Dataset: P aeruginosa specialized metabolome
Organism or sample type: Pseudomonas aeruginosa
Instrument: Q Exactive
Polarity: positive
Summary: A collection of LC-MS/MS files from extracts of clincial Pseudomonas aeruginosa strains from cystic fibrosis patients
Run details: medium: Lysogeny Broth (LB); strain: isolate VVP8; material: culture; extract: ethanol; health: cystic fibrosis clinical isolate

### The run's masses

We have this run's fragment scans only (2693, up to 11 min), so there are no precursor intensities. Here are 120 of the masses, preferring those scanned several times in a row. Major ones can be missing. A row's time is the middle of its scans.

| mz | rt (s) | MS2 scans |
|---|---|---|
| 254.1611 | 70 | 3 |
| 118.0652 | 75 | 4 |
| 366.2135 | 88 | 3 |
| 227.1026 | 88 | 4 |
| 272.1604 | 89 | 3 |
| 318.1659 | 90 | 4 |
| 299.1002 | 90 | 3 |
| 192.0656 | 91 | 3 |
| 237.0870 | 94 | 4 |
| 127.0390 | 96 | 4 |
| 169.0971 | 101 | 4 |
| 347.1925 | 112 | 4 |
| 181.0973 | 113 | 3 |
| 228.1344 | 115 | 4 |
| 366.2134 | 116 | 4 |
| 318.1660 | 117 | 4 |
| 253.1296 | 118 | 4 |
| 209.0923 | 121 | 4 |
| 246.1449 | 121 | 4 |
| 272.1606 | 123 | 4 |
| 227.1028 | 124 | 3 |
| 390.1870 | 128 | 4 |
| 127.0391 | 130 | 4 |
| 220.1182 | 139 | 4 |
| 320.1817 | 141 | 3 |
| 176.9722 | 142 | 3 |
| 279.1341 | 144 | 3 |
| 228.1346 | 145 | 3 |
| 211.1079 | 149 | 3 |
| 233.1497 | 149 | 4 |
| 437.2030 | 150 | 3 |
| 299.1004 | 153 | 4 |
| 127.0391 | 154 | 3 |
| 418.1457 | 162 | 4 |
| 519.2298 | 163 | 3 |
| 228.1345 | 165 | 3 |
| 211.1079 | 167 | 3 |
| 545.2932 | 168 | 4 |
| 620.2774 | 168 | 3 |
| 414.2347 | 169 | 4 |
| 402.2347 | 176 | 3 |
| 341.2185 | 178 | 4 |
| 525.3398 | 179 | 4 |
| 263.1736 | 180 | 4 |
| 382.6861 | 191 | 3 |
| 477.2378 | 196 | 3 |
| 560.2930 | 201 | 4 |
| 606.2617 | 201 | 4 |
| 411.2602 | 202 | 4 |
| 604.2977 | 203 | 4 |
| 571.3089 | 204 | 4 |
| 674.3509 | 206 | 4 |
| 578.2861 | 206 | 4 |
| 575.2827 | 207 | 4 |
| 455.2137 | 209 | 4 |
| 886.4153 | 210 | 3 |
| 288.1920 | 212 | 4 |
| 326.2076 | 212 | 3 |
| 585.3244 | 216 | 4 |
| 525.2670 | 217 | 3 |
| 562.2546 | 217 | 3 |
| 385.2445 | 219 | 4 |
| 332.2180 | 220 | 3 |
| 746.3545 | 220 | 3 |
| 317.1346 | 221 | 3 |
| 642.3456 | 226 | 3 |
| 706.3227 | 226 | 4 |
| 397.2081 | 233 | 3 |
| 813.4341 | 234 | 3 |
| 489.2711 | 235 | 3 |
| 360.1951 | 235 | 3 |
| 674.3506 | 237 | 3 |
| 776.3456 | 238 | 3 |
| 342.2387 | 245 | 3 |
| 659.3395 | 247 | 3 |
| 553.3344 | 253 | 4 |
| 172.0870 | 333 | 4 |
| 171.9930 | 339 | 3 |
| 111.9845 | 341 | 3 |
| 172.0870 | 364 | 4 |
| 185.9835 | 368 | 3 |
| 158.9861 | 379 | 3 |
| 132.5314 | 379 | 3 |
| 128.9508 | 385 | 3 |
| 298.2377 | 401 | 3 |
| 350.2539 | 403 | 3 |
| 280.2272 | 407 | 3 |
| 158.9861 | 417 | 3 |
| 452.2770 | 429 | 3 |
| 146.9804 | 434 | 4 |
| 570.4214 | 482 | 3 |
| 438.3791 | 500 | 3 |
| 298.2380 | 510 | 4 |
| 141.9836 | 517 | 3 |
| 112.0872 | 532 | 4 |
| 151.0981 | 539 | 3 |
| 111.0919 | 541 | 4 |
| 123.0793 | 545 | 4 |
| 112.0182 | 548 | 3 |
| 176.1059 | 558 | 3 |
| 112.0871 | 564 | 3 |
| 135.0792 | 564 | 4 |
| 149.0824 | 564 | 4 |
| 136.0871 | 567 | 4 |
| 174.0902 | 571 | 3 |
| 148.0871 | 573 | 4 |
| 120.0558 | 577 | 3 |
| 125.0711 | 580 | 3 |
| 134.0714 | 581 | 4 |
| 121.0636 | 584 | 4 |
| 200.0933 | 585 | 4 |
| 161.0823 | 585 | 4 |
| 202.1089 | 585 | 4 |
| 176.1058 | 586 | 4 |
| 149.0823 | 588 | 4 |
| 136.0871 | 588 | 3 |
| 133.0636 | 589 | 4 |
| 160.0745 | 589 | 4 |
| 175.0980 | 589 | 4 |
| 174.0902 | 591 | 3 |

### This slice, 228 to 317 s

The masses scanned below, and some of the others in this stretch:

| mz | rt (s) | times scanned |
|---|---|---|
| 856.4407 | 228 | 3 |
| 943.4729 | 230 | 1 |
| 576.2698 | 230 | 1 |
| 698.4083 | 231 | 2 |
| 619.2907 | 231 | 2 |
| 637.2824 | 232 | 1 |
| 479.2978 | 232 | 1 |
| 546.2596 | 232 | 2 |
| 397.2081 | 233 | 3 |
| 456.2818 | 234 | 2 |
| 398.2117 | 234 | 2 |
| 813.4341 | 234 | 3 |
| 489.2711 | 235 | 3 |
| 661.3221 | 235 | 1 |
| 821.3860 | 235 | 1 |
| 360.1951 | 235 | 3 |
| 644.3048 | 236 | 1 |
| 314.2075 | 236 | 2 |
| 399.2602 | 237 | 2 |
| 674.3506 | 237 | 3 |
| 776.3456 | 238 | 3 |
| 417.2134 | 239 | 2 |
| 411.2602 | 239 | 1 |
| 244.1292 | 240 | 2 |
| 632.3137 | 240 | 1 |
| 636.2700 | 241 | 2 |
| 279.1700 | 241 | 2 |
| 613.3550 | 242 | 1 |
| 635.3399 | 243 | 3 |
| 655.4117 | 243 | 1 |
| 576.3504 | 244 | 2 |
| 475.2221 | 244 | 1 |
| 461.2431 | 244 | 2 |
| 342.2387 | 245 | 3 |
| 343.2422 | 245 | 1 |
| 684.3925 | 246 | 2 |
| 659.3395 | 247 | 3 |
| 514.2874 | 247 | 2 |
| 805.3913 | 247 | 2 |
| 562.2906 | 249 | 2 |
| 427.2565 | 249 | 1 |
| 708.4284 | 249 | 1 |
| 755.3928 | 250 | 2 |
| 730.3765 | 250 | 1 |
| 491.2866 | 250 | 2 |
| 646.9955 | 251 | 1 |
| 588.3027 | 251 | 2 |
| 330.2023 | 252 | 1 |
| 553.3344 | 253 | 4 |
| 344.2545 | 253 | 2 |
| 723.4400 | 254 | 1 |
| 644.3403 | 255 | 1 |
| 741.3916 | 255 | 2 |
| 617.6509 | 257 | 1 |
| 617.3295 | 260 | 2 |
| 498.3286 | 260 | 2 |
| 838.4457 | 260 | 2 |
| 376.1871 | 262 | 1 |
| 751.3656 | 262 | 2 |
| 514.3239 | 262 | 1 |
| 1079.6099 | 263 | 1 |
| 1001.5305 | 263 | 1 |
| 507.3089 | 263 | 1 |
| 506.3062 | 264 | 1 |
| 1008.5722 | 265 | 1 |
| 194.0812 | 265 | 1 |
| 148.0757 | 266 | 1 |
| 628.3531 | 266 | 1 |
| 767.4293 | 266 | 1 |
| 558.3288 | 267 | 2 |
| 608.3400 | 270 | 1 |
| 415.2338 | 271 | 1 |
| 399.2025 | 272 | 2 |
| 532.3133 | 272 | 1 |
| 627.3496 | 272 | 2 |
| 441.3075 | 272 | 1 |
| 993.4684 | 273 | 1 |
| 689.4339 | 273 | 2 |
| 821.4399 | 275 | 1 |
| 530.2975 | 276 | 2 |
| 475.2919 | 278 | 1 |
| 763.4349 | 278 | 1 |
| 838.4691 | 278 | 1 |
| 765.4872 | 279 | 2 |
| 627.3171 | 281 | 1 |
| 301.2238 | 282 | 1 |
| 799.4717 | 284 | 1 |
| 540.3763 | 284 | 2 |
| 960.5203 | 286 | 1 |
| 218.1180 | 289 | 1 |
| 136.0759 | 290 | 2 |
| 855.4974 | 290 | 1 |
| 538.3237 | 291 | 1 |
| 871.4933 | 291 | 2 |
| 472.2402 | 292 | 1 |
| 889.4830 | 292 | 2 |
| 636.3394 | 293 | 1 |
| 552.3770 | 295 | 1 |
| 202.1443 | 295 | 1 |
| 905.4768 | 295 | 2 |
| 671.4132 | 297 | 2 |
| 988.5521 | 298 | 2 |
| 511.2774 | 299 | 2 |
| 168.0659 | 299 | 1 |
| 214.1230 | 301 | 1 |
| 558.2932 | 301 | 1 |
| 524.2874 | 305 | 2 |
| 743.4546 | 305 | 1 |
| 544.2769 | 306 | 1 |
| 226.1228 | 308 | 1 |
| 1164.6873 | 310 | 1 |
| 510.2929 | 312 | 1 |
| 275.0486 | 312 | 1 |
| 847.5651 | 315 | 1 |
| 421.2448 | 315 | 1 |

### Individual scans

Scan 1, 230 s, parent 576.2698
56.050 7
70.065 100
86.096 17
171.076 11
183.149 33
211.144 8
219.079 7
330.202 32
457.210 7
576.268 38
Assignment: Likely formula C24H41N5O9S ([M+H]+, ion C24H42N5O9S+). Likely class: Polypeptides.

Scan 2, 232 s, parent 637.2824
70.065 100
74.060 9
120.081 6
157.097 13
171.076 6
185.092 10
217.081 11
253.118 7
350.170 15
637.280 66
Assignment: Likely formula C28H40N6O11 ([M+H]+, ion C28H41N6O11+).
Candidates for C28H40N6O11 [M+H]+, with the chance of each:
CC(NC(=O)C(CC(=O)O)NC(=O)C(N)C(C)O)C(=O)N1CCCC1C(=O)NC(CO)C(=O)NC(Cc1ccccc1)C(=O)O (in silico), p=15%
not listed, p=85%

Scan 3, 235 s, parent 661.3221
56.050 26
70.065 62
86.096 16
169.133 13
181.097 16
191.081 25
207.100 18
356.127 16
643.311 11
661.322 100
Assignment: Formula C37H45FN4O4S ([M+H]+), rings plus double bonds: 17. No structure assigned.

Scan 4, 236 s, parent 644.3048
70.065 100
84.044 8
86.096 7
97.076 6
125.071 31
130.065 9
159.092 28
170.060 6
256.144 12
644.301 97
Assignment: Likely formula C30H41N7O9 ([M+H]+, ion C30H42N7O9+).
Candidates for C30H41N7O9 [M+H]+, with the chance of each:
CC(C)C(NC(=O)C(CCC(N)=O)NC(=O)C(CC(=O)O)NC(=O)C(Cc1c[nH]c2ccccc12)NC(=O)C1CCCN1)C(=O)O (in silico), p=19%
not listed, p=81%

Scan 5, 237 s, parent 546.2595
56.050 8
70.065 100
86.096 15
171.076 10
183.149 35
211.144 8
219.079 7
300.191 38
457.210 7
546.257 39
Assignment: Likely formula C23H39N5O8S ([M+H]+, ion C23H40N5O8S+). Likely class: Polypeptides.

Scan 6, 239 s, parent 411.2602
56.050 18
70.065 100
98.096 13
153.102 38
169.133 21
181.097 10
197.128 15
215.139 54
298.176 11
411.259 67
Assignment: Likely formula C20H34N4O5 ([M+H]+, ion C20H35N4O5+). Likely class: Polypeptides.

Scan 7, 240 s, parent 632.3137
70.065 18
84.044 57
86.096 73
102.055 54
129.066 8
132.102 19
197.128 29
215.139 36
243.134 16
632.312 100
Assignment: Likely formula C27H45N5O12 ([M+H]+, ion C27H46N5O12+).

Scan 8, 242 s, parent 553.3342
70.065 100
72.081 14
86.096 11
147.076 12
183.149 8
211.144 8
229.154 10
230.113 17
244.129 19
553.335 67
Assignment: Ion formula C26H45N6O7+; adduct and structure open.

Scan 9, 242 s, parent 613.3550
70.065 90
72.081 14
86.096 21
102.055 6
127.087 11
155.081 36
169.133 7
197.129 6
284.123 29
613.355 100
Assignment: Likely formula C28H48N6O9 ([M+H]+, ion C28H49N6O9+).

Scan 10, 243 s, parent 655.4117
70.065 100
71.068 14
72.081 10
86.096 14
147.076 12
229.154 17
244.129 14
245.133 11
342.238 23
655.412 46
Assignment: Low-mass fragments fit 147.076 C5H11N2O3+, 86.096 C5H12N+, 72.081 C4H10N+, 70.065 C4H8N+.

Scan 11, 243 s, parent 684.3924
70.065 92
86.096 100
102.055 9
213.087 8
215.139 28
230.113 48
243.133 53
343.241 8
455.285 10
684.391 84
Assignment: Likely formula C31H53N7O10 ([M+H]+, ion C31H54N7O10+).

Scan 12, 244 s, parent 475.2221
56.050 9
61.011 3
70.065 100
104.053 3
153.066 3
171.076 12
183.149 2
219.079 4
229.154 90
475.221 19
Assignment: Ion formula C20H35N4O7S+; adduct and structure open.

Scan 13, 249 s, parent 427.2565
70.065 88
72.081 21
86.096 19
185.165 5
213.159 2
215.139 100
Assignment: Likely formula C20H34N4O6 ([M+H]+, ion C20H35N4O6+).

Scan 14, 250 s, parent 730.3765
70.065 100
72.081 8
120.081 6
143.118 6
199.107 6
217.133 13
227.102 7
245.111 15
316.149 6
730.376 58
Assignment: Ion formula C35H52N7O10+; adduct and structure open. Likely class: Carboxylic acids and derivatives.

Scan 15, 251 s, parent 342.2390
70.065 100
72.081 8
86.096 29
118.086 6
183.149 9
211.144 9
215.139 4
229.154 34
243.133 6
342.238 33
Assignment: Putatively diprotin A (C17H31N3O4, [M+H]+): CCC(C)C(N)C(=O)N1CCCC1C(=O)NC(C(=O)O)C(C)CC Regioisomers cannot be ruled out by MS2. (Organic acids and derivatives / Carboxylic acids and derivatives)

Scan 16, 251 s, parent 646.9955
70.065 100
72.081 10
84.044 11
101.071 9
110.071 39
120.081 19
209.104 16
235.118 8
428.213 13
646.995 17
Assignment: Low-mass fragments fit 120.081 C8H10N+, 110.071 C5H8N3+, 84.044 C4H6NO+, 72.081 C4H10N+, 70.065 C4H8N+.

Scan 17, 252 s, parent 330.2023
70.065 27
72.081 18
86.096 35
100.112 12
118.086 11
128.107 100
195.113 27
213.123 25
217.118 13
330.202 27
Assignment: Likely formula C15H27N3O5 ([M+H]+, ion C15H28N3O5+). Likely class: Carboxylic acids and derivatives.

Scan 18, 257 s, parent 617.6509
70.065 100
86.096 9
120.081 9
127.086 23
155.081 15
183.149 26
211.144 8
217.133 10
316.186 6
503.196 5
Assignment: Low-mass fragments fit 155.081 C7H11N2O2+, 127.086 C6H11N2O+, 120.081 C8H10N+, 86.096 C5H12N+, 70.065 C4H8N+.

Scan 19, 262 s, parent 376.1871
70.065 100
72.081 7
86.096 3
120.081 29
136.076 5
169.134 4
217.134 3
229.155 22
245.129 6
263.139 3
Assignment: Likely formula C19H25N3O5 ([M+H]+, ion C19H26N3O5+).

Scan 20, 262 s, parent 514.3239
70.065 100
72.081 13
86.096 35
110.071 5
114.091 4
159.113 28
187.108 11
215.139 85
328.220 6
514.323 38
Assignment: Likely formula C24H43N5O7 ([M+H]+, ion C24H44N5O7+). Likely class: Polypeptides.

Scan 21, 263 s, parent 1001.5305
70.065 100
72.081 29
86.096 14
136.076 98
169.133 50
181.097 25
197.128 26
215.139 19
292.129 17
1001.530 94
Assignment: [M+H]+ of C47H72N10O14; probably CC(C)CC(NC(=O)C(NC(=O)C1CCCN1C(=O)C(CCC(=O)O)NC(=O)C(CCC(N)=O)NC(=O)C(N)Cc1ccc(O)cc1)C(C)C)C(=O)NCC(=O)N1CCCC1C(=O)NC(C(=O)O)C(C)C or a near isomer. Likely class: Carboxylic acids and derivatives.

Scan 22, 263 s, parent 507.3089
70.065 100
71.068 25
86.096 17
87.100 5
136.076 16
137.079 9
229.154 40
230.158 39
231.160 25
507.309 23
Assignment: [M+H]+ of C26H40N4O6; a weak lead is CCC(C)C(NC(=O)C1CCCN1C(=O)C(NC(=O)C(N)Cc1ccc(O)cc1)C(C)CC)C(=O)O or something close to it. What was isolated is the M+2 isotope of that ion.

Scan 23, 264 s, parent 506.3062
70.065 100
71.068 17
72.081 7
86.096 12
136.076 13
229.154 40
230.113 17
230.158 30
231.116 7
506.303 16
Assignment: [M+H]+ of C26H40N4O6; a weak lead is CCC(C)C(NC(=O)C1CCCN1C(=O)C(NC(=O)C(N)Cc1ccc(O)cc1)C(C)CC)C(=O)O or something close to it. What was isolated is the M+1 isotope of that ion.

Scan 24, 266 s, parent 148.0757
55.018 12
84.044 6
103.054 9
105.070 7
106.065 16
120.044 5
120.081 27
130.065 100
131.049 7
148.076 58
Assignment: Ion formula C9H10NO+; adduct and structure open. Possibly formed in the source.

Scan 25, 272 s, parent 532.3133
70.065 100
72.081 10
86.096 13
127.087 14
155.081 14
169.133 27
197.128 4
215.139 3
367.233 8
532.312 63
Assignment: Likely formula C27H41N5O6 ([M+H]+, ion C27H42N5O6+). Likely class: Polypeptides.

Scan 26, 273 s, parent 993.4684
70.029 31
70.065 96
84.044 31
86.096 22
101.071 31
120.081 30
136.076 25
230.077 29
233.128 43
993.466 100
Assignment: Likely formula C47H64N10O14 ([M+H]+, ion C47H65N10O14+).

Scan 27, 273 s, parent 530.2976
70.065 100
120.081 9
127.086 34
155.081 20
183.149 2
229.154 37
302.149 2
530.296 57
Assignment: Ion formula C27H40N5O6+; adduct and structure open. Likely class: Polypeptides.

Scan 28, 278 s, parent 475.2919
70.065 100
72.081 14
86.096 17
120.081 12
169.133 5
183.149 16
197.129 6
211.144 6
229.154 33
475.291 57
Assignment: Ion formula C25H39N4O5+; adduct and structure open. Likely class: Polypeptides.

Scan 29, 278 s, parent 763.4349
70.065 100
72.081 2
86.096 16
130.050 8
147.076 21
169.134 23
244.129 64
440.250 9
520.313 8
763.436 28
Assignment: Likely formula C36H58N8O10 ([M+H]+, ion C36H59N8O10+). Likely class: Polypeptides.

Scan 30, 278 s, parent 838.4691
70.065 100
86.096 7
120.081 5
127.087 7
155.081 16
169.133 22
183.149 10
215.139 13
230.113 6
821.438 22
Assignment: [M+H]+ of C38H63N9O12; a weak lead is CC(C)CC(NC(=O)C(NC(=O)C1CCCN1C(=O)C(CCC(=O)O)NC(=O)C(N)CCC(N)=O)C(C)C)C(=O)NCC(=O)N1CCCC1C(=O)NC(C(=O)O)C(C)C or something close to it. Likely class: Polypeptides.
Candidates for C38H63N9O12 [M+H]+, with the chance of each:
CC(C)CC(NC(=O)C(NC(=O)C1CCCN1C(=O)C(CCC(=O)O)NC(=O)C(N)CCC(N)=O)C(C)C)C(=O)NCC(=O)N1CCCC1C(=O)NC(C(=O)O)C(C)C, p=34%
not listed, p=66%

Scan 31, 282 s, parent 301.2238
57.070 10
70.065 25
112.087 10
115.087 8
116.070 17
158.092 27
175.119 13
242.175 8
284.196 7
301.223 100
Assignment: Likely formula C14H28N4O3 ([M+H]+, ion C14H29N4O3+). Likely class: Carboxylic acids and derivatives.
Candidates for C14H28N4O3 [M+H]+, with the chance of each:
5-(diaminomethylideneamino)-2-(octanoylamino)pentanoic acid, CCCCCCCC(=O)NC(CCCNC(=N)N)C(=O)O (in silico), p=12%
not listed, p=88%

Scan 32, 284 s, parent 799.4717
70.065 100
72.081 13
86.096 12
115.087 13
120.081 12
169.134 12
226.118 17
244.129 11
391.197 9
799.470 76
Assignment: Likely formula C40H62N8O9 ([M+H]+, ion C40H63N8O9+).

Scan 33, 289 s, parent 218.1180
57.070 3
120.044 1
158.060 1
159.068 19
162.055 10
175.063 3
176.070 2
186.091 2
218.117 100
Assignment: Likely formula C13H15NO2 ([M+H]+, ion C13H16NO2+). Likely class: Quinolines and derivatives.
Candidates for C13H15NO2 [M+H]+, with the chance of each:
2-butyl-1-hydroxyquinolin-4-one, CCCCc1cc(=O)c2ccccc2n1O, p=10%
CC(C)Cc1cc(=O)c2ccccc2n1O (in silico), p=7%
not listed, p=83%

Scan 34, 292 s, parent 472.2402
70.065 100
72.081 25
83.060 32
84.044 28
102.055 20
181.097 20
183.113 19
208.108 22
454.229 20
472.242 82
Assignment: Likely formula C20H33N5O8 ([M+H]+, ion C20H34N5O8+).
Candidates for C20H33N5O8 [M+H]+, with the chance of each:
CC(C)C(NC(=O)C(CCC(=O)O)NC(=O)C1CCCN1C(=O)C(N)CCC(N)=O)C(=O)O (in silico), p=12%
not listed, p=88%

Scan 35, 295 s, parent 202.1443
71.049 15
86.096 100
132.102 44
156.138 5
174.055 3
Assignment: Likely formula C10H19NO3 ([M+H]+, ion C10H20NO3+). Likely class: Carboxylic acids and derivatives.

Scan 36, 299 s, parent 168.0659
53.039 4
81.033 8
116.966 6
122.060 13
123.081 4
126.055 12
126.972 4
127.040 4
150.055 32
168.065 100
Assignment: Likely formula C8H9NO3 ([M+H]+, ion C8H10NO3+).
Candidates for C8H9NO3 [M+H]+, with the chance of each:
Pyridoxal, Cc1ncc(CO)c(C=O)c1O, p=17%
not listed, p=83%

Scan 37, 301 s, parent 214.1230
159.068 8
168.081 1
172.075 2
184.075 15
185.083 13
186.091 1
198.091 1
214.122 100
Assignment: Formula C14H15NO ([M+H]+), rings plus double bonds: 8. No structure assigned.

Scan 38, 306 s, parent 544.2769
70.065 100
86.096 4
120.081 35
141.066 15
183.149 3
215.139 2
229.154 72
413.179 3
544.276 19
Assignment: Ion formula C27H38N5O7+; adduct and structure open. Likely class: Polypeptides.

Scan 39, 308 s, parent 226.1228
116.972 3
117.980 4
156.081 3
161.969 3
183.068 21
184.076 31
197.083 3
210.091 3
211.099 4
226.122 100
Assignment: Formula C15H15NO ([M+H]+), rings plus double bonds: 9. No structure assigned.

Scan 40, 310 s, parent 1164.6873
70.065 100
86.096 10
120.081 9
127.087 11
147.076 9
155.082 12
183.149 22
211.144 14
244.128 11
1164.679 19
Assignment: Low-mass fragments fit 155.082 C7H11N2O2+, 147.076 C5H11N2O3+, 127.087 C6H11N2O+, 86.096 C5H12N+, 70.065 C4H8N+.

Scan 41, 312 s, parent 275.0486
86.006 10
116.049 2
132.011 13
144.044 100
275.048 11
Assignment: Likely formula C13H10N2O3S ([M+H]+, ion C13H11N2O3S+).
Candidates for C13H10N2O3S [M+H]+, with the chance of each:
Indolokine A4, O=C(C1=NC(C(=O)O)CS1)c1c[nH]c2ccccc12, p=49%
not listed, p=51%

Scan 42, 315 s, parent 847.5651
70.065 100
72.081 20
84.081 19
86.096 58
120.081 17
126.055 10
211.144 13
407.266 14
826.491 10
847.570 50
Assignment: Low-mass fragments fit 120.081 C8H10N+, 86.096 C5H12N+, 84.081 C5H10N+, 72.081 C4H10N+, 70.065 C4H8N+.

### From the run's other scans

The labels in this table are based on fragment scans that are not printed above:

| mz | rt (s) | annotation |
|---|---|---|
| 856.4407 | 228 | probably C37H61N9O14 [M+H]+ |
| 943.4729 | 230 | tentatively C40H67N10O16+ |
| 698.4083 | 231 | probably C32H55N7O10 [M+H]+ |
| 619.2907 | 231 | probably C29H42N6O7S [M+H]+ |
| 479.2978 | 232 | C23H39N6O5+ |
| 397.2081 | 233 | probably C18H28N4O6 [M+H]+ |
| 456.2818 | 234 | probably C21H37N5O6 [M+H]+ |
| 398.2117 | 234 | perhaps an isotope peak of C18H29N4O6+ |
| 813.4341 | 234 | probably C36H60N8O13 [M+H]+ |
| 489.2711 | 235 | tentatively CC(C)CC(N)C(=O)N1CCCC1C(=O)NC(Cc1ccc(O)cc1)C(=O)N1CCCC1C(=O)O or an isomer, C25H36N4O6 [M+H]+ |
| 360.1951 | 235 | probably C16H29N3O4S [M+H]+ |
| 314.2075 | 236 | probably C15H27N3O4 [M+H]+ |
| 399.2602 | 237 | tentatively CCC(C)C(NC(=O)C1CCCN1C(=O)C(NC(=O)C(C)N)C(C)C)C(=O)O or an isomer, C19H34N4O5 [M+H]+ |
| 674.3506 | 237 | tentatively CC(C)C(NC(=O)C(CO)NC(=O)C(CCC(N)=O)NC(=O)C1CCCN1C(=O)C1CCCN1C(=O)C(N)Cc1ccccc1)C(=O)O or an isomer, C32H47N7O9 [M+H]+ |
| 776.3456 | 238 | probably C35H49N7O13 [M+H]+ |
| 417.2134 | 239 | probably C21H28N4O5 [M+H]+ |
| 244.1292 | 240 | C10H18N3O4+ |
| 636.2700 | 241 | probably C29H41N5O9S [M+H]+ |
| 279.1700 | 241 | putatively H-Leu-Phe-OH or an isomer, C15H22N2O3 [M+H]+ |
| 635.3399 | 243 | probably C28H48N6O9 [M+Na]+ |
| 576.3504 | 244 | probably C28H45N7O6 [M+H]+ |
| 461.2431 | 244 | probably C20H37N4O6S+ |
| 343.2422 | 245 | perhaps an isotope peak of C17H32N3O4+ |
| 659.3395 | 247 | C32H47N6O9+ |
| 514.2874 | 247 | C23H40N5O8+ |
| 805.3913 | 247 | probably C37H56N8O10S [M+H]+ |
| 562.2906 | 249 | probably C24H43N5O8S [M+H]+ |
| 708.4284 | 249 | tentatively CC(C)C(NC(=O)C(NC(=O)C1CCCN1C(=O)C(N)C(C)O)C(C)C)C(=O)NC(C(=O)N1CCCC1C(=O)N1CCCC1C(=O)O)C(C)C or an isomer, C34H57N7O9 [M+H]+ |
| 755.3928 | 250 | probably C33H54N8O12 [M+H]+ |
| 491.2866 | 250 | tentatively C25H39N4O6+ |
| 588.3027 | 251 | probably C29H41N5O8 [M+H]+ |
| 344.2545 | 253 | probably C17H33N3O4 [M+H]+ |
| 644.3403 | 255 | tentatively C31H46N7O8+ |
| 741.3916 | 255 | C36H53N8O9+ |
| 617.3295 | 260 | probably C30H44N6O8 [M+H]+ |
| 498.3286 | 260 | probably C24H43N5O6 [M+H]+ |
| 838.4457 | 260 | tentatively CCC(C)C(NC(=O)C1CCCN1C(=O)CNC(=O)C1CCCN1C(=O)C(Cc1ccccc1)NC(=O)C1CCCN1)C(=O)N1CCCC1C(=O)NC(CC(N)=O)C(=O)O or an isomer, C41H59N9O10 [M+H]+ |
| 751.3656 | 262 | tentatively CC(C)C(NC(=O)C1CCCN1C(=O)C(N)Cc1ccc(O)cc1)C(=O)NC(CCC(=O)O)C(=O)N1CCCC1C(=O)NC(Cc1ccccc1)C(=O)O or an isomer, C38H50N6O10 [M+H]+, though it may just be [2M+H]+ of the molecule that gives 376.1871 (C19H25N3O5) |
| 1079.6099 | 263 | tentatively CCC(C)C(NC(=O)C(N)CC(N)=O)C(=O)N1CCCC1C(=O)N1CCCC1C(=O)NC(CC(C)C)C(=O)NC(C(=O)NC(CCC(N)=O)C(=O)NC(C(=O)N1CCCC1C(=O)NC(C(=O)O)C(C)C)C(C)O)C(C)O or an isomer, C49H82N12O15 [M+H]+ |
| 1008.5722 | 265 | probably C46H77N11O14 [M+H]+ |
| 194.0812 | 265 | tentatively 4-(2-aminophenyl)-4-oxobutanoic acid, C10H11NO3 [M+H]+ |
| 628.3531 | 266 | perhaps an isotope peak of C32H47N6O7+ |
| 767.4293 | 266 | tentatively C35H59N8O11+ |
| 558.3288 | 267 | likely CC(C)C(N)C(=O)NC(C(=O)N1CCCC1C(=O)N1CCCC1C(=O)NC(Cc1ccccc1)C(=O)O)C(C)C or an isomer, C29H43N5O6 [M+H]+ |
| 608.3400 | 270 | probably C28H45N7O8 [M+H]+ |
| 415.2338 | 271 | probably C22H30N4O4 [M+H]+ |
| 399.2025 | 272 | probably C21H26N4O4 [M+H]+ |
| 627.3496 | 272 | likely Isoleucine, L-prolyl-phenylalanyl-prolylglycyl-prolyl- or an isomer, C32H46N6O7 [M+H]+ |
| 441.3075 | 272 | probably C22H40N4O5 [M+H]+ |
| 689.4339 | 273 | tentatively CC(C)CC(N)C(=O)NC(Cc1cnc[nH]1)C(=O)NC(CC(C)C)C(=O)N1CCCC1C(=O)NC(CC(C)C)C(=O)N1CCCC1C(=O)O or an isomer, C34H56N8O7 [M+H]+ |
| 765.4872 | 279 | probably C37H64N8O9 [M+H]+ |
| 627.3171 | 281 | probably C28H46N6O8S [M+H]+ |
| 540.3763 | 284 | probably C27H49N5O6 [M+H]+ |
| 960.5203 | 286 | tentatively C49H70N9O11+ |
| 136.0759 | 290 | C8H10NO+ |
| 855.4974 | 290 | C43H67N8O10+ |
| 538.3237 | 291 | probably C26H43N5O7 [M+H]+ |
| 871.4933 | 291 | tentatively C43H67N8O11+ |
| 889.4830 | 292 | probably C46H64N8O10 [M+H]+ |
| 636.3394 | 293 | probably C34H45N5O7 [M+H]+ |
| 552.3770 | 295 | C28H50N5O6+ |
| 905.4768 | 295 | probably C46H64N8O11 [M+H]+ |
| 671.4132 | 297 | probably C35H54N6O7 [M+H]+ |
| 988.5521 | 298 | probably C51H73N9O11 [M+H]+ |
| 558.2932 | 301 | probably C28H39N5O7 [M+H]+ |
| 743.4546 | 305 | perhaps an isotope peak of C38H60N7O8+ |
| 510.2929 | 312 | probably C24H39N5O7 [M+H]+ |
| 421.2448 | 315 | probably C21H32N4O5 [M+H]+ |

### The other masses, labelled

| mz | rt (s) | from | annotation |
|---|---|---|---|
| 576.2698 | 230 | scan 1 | probably C24H41N5O9S [M+H]+ |
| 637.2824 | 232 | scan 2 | probably C28H40N6O11 [M+H]+ |
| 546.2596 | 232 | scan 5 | probably C23H39N5O8S [M+H]+ |
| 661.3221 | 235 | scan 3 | probably C37H45FN4O4S [M+H]+ |
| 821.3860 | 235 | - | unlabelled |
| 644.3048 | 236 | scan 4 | probably C30H41N7O9 [M+H]+ |
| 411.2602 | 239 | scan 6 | probably C20H34N4O5 [M+H]+ |
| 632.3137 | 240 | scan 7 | probably C27H45N5O12 [M+H]+ |
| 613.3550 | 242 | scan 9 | probably C28H48N6O9 [M+H]+ |
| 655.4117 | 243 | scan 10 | unlabelled |
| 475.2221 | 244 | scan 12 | C20H35N4O7S+ |
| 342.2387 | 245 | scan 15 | putatively diprotin A or an isomer, C17H31N3O4 [M+H]+ |
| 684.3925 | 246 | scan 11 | probably C31H53N7O10 [M+H]+ |
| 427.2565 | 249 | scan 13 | probably C20H34N4O6 [M+H]+ |
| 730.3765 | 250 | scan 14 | C35H52N7O10+ |
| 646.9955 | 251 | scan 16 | unlabelled |
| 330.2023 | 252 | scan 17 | probably C15H27N3O5 [M+H]+ |
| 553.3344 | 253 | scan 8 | C26H45N6O7+ |
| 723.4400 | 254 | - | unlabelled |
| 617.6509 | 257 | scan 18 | unlabelled |
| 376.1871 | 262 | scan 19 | probably C19H25N3O5 [M+H]+ |
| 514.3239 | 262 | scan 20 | probably C24H43N5O7 [M+H]+ |
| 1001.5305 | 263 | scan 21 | likely CC(C)CC(NC(=O)C(NC(=O)C1CCCN1C(=O)C(CCC(=O)O)NC(=O)C(CCC(N)=O)NC(=O)C(N)Cc1ccc(O)cc1)C(C)C)C(=O)NCC(=O)N1CCCC1C(=O)NC(C(=O)O)C(C)C or an isomer, C47H72N10O14 [M+H]+ |
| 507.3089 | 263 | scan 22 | perhaps an isotope peak of C26H41N4O6+ |
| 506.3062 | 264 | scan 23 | perhaps an isotope peak of C26H41N4O6+ |
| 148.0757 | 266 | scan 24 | C9H10NO+ |
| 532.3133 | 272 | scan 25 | probably C27H41N5O6 [M+H]+ |
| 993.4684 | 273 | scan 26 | probably C47H64N10O14 [M+H]+ |
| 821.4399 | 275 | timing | probably [M+H-NH3]+ of the molecule that gives 838.4691 (C38H63N9O12) |
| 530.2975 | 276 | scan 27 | C27H40N5O6+ |
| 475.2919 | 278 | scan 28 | C25H39N4O5+ |
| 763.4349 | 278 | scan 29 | probably C36H58N8O10 [M+H]+ |
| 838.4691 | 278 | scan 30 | tentatively CC(C)CC(NC(=O)C(NC(=O)C1CCCN1C(=O)C(CCC(=O)O)NC(=O)C(N)CCC(N)=O)C(C)C)C(=O)NCC(=O)N1CCCC1C(=O)NC(C(=O)O)C(C)C or an isomer, C38H63N9O12 [M+H]+ |
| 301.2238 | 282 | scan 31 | probably C14H28N4O3 [M+H]+ |
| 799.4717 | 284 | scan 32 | probably C40H62N8O9 [M+H]+ |
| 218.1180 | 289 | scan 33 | probably C13H15NO2 [M+H]+ |
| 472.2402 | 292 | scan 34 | probably C20H33N5O8 [M+H]+ |
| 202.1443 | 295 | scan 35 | probably C10H19NO3 [M+H]+ |
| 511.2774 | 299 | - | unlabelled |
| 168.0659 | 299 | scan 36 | probably C8H9NO3 [M+H]+ |
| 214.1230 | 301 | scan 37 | probably C14H15NO [M+H]+ |
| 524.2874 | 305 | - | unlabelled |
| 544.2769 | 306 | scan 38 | C27H38N5O7+ |
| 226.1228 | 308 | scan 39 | probably C15H15NO [M+H]+ |
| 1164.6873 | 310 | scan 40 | unlabelled |
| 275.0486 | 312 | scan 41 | probably C13H10N2O3S [M+H]+ |
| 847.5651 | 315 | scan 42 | unlabelled |

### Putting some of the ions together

- At 278 s, 2 masses probably come from one molecule, tentatively CC(C)CC(NC(=O)C(NC(=O)C1CCCN1C(=O)C(CCC(=O)O)NC(=O)C(N)CCC(N)=O)C(C)C)C(=O)NCC(=O)N1CCCC1C(=O)NC(C(=O)O)C(C)C or an isomer (C38H63N9O12): 838.4691 [M+H]+ and 821.4399 [M+H-NH3]+.